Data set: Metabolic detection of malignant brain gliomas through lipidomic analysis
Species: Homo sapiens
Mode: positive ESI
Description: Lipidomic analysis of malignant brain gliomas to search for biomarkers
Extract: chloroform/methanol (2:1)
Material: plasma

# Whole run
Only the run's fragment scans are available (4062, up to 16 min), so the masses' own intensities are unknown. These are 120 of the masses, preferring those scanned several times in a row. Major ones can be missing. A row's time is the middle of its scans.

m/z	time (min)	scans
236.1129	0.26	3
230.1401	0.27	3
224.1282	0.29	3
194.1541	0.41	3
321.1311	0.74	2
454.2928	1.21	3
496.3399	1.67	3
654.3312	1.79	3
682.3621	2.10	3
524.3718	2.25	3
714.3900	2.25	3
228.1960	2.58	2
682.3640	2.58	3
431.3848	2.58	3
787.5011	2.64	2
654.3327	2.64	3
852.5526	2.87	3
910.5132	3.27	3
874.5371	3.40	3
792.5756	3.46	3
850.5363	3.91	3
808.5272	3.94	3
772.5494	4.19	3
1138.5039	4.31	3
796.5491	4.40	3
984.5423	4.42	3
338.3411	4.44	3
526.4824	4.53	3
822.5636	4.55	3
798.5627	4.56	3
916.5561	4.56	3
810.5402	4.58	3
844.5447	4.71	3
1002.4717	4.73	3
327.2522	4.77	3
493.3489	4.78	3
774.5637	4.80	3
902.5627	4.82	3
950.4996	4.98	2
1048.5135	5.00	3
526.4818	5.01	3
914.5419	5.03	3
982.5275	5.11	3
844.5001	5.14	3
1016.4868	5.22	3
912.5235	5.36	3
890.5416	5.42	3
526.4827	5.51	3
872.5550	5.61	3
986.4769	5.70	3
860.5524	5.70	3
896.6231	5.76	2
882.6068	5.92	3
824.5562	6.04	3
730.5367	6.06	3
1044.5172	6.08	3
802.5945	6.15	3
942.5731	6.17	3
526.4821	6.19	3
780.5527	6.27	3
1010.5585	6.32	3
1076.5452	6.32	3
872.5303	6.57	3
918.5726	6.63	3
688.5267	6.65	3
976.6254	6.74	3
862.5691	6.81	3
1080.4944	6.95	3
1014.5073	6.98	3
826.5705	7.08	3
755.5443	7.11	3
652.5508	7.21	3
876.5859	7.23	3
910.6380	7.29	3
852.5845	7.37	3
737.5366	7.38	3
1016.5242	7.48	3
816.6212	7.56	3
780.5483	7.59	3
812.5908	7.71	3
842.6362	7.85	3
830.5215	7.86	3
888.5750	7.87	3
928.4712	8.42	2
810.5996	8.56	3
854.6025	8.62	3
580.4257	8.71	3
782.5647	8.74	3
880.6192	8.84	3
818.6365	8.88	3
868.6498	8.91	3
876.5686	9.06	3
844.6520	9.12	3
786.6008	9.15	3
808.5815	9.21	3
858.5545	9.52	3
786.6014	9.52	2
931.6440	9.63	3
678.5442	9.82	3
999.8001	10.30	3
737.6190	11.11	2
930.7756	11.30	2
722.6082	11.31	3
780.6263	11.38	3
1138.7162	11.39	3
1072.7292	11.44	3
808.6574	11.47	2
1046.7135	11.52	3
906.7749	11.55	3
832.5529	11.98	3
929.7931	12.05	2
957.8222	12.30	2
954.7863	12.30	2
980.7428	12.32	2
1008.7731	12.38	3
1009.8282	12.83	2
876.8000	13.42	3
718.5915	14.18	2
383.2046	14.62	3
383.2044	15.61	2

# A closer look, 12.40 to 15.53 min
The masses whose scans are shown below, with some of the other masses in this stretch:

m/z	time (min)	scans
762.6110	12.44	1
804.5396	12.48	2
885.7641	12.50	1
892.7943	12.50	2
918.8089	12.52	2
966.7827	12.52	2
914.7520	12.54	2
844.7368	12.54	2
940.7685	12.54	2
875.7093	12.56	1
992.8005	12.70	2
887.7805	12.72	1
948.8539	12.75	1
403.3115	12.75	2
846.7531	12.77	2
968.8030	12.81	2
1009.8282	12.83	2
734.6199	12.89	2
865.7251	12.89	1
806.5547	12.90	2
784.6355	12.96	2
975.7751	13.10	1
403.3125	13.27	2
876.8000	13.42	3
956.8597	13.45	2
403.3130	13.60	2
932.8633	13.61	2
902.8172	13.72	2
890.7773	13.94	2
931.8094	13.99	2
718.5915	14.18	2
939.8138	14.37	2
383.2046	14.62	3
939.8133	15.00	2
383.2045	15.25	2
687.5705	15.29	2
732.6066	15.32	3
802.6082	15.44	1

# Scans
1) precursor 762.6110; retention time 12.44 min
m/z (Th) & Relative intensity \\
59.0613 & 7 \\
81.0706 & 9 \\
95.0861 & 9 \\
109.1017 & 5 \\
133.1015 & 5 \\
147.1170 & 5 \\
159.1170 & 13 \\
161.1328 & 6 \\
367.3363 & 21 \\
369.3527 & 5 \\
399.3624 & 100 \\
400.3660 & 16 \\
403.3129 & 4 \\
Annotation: Small ions: 161.1328 C12H17+, 159.1170 C12H15+, 109.1017 C8H13+, 95.0861 C7H11+, 81.0706 C6H9+, 59.0613 C2H7N2+.

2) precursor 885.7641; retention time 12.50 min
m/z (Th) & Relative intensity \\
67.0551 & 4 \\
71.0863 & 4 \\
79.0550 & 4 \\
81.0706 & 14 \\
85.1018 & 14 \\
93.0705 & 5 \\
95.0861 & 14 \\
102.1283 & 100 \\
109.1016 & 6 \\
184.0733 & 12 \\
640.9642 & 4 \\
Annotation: Ion formula C55H101N2O6+; adduct and structure open. This ion alone may not settle the call.
Peak formulas, by exact mass:
67.0551 = C5H7+
71.0863 = C5H11+
79.0550 = C6H7+
81.0706 = C6H9+
85.1018 = C6H13+
93.0705 = C7H9+
95.0861 = C7H11+
102.1283 = C6H16N+
109.1016 = C8H13+

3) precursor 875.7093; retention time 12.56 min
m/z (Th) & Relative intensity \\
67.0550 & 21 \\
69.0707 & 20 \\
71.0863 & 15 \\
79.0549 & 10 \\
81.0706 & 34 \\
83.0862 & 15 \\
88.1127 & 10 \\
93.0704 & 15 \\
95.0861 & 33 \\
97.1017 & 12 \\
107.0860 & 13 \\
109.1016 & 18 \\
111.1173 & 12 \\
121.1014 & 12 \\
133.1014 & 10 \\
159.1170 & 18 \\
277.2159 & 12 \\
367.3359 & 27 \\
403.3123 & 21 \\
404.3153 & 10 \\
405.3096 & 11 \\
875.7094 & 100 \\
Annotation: Best ion formula, uncertain: C55H96NaO6+.
Peak formulas, by exact mass:
67.0550 = C5H7+
69.0707 = C5H9+
71.0863 = C5H11+
79.0549 = C6H7+
81.0706 = C6H9+
83.0862 = C6H11+
93.0704 = C7H9+
95.0861 = C7H11+
97.1017 = C7H13+
107.0860 = C8H11+
109.1016 = C8H13+
111.1173 = C8H15+
121.1014 = C9H13+
133.1014 = C10H13+
159.1170 = C12H15+
875.7094 = C55H96NaO6+ (precursor)

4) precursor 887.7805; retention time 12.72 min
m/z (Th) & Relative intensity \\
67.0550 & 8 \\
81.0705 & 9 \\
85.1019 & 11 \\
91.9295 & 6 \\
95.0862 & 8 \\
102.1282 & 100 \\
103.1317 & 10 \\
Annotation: Ion formula C55H103N2O6+; adduct and structure open. This ion alone may not settle the call.
Peak formulas, by exact mass:
67.0550 = C5H7+
81.0705 = C6H9+
85.1019 = C6H13+
95.0862 = C7H11+
102.1282 = C6H16N+

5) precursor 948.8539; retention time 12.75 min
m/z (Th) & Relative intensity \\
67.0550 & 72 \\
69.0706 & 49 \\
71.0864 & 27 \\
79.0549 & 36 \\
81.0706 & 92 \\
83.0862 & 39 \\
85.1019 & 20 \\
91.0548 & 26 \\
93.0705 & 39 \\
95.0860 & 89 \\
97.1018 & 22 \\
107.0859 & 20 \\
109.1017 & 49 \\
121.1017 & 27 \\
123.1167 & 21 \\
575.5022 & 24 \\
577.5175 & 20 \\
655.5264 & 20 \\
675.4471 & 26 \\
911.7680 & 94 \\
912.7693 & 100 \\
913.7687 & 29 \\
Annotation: Small ions: 123.1167 C9H15+, 121.1017 C9H13+, 109.1017 C8H13+, 107.0859 C8H11+, 97.1018 C7H13+, 95.0860 C7H11+, 93.0705 C7H9+, 91.0548 C7H7+, 85.1019 C6H13+, 83.0862 C6H11+, 81.0706 C6H9+, 79.0549 C6H7+, 71.0864 C5H11+, 69.0706 C5H9+, 67.0550 C5H7+.

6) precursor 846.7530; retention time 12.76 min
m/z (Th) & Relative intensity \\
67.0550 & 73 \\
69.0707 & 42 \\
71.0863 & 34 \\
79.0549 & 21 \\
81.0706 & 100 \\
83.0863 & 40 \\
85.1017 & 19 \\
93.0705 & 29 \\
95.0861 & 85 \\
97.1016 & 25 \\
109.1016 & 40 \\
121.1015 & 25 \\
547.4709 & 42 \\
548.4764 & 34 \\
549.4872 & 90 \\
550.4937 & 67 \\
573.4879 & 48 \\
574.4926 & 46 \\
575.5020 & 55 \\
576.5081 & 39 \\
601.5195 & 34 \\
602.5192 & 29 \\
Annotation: Ion formula C53H100NO6+; adduct and structure open. Class: Glycerolipids.
Peak formulas, by exact mass:
67.0550 = C5H7+
69.0707 = C5H9+
71.0863 = C5H11+
79.0549 = C6H7+
81.0706 = C6H9+
83.0863 = C6H11+
85.1017 = C6H13+
93.0705 = C7H9+
95.0861 = C7H11+
97.1016 = C7H13+
109.1016 = C8H13+
121.1015 = C9H13+
547.4709 = C35H63O4+
549.4872 = C35H65O4+
573.4879 = C37H65O4+
575.5020 = C37H67O4+
601.5195 = C39H69O4+
602.5192 = C38H68NO4+

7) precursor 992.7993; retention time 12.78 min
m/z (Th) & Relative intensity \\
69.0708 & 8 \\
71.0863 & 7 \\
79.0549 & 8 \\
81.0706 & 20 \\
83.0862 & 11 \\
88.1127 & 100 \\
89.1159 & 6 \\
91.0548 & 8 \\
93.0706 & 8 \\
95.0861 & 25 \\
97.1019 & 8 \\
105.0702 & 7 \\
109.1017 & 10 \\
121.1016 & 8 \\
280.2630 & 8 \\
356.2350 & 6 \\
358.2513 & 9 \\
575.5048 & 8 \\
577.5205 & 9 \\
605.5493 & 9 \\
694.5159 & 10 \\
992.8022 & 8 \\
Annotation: Small ions: 121.1016 C9H13+, 109.1017 C8H13+, 105.0702 C8H9+, 97.1019 C7H13+, 95.0861 C7H11+, 93.0706 C7H9+, 91.0548 C7H7+, 88.1127 C5H14N+, 83.0862 C6H11+, 81.0706 C6H9+, 79.0549 C6H7+, 71.0863 C5H11+, 69.0708 C5H9+.

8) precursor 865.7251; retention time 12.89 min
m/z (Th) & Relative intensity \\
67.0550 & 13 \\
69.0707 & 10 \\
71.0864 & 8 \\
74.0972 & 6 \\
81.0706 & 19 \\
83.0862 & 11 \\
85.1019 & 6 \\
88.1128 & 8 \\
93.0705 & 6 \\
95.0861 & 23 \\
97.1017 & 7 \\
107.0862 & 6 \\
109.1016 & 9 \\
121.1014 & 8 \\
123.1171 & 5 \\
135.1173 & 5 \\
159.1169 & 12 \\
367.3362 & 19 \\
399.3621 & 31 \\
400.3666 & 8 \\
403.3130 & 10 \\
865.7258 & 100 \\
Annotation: Best ion formula, uncertain: C54H98NaO6+.
Peak formulas, by exact mass:
67.0550 = C5H7+
69.0707 = C5H9+
71.0864 = C5H11+
81.0706 = C6H9+
83.0862 = C6H11+
85.1019 = C6H13+
93.0705 = C7H9+
95.0861 = C7H11+
97.1017 = C7H13+
107.0862 = C8H11+
109.1016 = C8H13+
121.1014 = C9H13+
123.1171 = C9H15+
135.1173 = C10H15+
159.1169 = C12H15+
865.7258 = C54H98NaO6+ (precursor)

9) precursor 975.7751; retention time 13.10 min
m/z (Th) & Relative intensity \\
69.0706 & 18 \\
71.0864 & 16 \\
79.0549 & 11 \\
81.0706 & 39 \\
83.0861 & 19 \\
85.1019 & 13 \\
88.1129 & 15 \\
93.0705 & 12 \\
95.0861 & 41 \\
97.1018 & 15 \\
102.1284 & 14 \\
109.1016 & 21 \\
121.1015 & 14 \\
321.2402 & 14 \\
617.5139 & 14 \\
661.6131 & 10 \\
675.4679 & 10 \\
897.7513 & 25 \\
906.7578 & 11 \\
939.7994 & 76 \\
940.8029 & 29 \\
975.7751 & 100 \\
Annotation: Mass differences fit HCl to 939.7994. Small ions: 121.1015 C9H13+, 109.1016 C8H13+, 102.1284 C6H16N+, 97.1018 C7H13+, 95.0861 C7H11+, 93.0705 C7H9+, 88.1129 C5H14N+, 85.1019 C6H13+, 83.0861 C6H11+, 81.0706 C6H9+, 79.0549 C6H7+, 71.0864 C5H11+, 69.0706 C5H9+.

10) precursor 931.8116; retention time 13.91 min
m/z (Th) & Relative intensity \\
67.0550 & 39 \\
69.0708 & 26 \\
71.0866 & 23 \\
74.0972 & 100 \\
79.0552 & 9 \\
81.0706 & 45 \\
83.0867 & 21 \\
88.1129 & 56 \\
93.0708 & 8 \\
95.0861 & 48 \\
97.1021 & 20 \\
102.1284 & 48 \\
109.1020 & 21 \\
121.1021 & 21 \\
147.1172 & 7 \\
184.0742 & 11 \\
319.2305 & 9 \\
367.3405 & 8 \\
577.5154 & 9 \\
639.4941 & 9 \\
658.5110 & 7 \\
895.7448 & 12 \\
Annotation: Small ions: 147.1172 C11H15+, 121.1021 C9H13+, 109.1020 C8H13+, 102.1284 C6H16N+, 97.1021 C7H13+, 95.0861 C7H11+, 93.0708 C7H9+, 88.1129 C5H14N+, 83.0867 C6H11+, 81.0706 C6H9+, 79.0552 C6H7+, 74.0972 C4H12N+, 71.0866 C5H11+, 69.0708 C5H9+, 67.0550 C5H7+.

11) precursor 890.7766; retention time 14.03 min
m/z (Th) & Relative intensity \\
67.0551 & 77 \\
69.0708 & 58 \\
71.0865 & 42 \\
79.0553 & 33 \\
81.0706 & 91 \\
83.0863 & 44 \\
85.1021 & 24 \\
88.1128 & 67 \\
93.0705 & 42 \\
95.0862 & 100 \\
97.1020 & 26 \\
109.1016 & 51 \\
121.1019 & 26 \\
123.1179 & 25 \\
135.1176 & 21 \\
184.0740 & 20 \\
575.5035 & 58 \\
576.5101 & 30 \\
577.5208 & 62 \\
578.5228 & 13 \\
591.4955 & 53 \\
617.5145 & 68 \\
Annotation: Small ions: 135.1176 C10H15+, 123.1179 C9H15+, 121.1019 C9H13+, 109.1016 C8H13+, 97.1020 C7H13+, 95.0862 C7H11+, 93.0705 C7H9+, 88.1128 C5H14N+, 85.1021 C6H13+, 83.0863 C6H11+, 81.0706 C6H9+, 79.0553 C6H7+, 71.0865 C5H11+, 69.0708 C5H9+, 67.0551 C5H7+.

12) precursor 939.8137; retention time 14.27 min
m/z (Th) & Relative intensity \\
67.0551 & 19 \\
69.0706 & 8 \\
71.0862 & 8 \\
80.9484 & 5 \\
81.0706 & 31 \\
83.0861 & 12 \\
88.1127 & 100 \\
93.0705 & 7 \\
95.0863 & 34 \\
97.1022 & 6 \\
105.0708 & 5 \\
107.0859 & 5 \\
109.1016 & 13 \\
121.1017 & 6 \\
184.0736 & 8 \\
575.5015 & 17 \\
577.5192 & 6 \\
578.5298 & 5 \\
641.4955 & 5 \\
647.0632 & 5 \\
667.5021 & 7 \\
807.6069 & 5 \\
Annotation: Small ions: 121.1017 C9H13+, 109.1016 C8H13+, 97.1022 C7H13+, 95.0863 C7H11+, 93.0705 C7H9+, 88.1127 C5H14N+, 83.0861 C6H11+, 81.0706 C6H9+, 71.0862 C5H11+, 69.0706 C5H9+, 67.0551 C5H7+.

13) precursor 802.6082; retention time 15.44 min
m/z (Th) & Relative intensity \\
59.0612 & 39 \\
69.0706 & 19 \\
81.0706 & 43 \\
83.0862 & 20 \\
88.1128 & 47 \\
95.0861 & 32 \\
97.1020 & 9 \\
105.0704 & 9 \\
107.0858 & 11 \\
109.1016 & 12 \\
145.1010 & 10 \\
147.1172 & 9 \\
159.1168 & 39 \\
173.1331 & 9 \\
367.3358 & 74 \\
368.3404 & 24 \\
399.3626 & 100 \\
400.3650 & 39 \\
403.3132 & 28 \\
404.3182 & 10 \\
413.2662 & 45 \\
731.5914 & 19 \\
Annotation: Small ions: 173.1331 C13H17+, 159.1168 C12H15+, 147.1172 C11H15+, 109.1016 C8H13+, 107.0858 C8H11+, 105.0704 C8H9+, 97.1020 C7H13+, 95.0861 C7H11+, 88.1128 C5H14N+, 83.0862 C6H11+, 81.0706 C6H9+, 69.0706 C5H9+, 59.0612 C2H7N2+.

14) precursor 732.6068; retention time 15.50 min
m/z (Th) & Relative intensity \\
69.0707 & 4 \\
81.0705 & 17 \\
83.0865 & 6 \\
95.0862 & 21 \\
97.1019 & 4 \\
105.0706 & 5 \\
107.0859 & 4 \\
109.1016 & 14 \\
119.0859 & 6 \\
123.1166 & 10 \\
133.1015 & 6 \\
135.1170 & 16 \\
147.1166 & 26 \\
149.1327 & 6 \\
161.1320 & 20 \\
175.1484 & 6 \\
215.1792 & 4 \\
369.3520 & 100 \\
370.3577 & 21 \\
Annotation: Small ions: 149.1327 C11H17+, 135.1170 C10H15+, 133.1015 C10H13+, 123.1166 C9H15+, 119.0859 C9H11+, 109.1016 C8H13+, 105.0706 C8H9+, 95.0862 C7H11+, 83.0865 C6H11+, 81.0705 C6H9+.

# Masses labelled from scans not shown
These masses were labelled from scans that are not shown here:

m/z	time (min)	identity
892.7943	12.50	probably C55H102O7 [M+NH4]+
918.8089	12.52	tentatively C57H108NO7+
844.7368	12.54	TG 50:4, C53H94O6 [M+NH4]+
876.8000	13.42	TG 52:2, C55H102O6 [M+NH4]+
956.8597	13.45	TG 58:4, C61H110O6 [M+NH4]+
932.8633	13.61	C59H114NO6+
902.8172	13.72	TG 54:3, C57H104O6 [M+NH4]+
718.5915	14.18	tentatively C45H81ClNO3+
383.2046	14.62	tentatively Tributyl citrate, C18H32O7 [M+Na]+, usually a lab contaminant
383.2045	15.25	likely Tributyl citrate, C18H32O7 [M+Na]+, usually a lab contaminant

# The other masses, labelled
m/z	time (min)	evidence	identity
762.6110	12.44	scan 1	unlabelled
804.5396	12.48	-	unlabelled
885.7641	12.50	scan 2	probably C55H101N2O6+
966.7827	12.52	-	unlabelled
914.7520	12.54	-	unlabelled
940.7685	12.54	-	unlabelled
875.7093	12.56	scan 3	tentatively C55H96NaO6+
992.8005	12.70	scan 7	unlabelled
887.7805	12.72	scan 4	probably C55H103N2O6+
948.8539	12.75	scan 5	unlabelled
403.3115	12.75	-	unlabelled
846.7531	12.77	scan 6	C53H100NO6+
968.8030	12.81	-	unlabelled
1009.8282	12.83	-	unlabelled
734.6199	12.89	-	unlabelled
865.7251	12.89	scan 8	tentatively C54H98NaO6+
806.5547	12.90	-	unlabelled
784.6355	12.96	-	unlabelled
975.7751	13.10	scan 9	unlabelled
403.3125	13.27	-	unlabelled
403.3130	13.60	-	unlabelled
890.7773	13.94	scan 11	unlabelled
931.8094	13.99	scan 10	unlabelled
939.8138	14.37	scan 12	unlabelled
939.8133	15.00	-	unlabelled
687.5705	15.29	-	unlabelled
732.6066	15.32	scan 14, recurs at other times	unlabelled (perhaps background, or a peak's tail)
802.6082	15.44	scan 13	unlabelled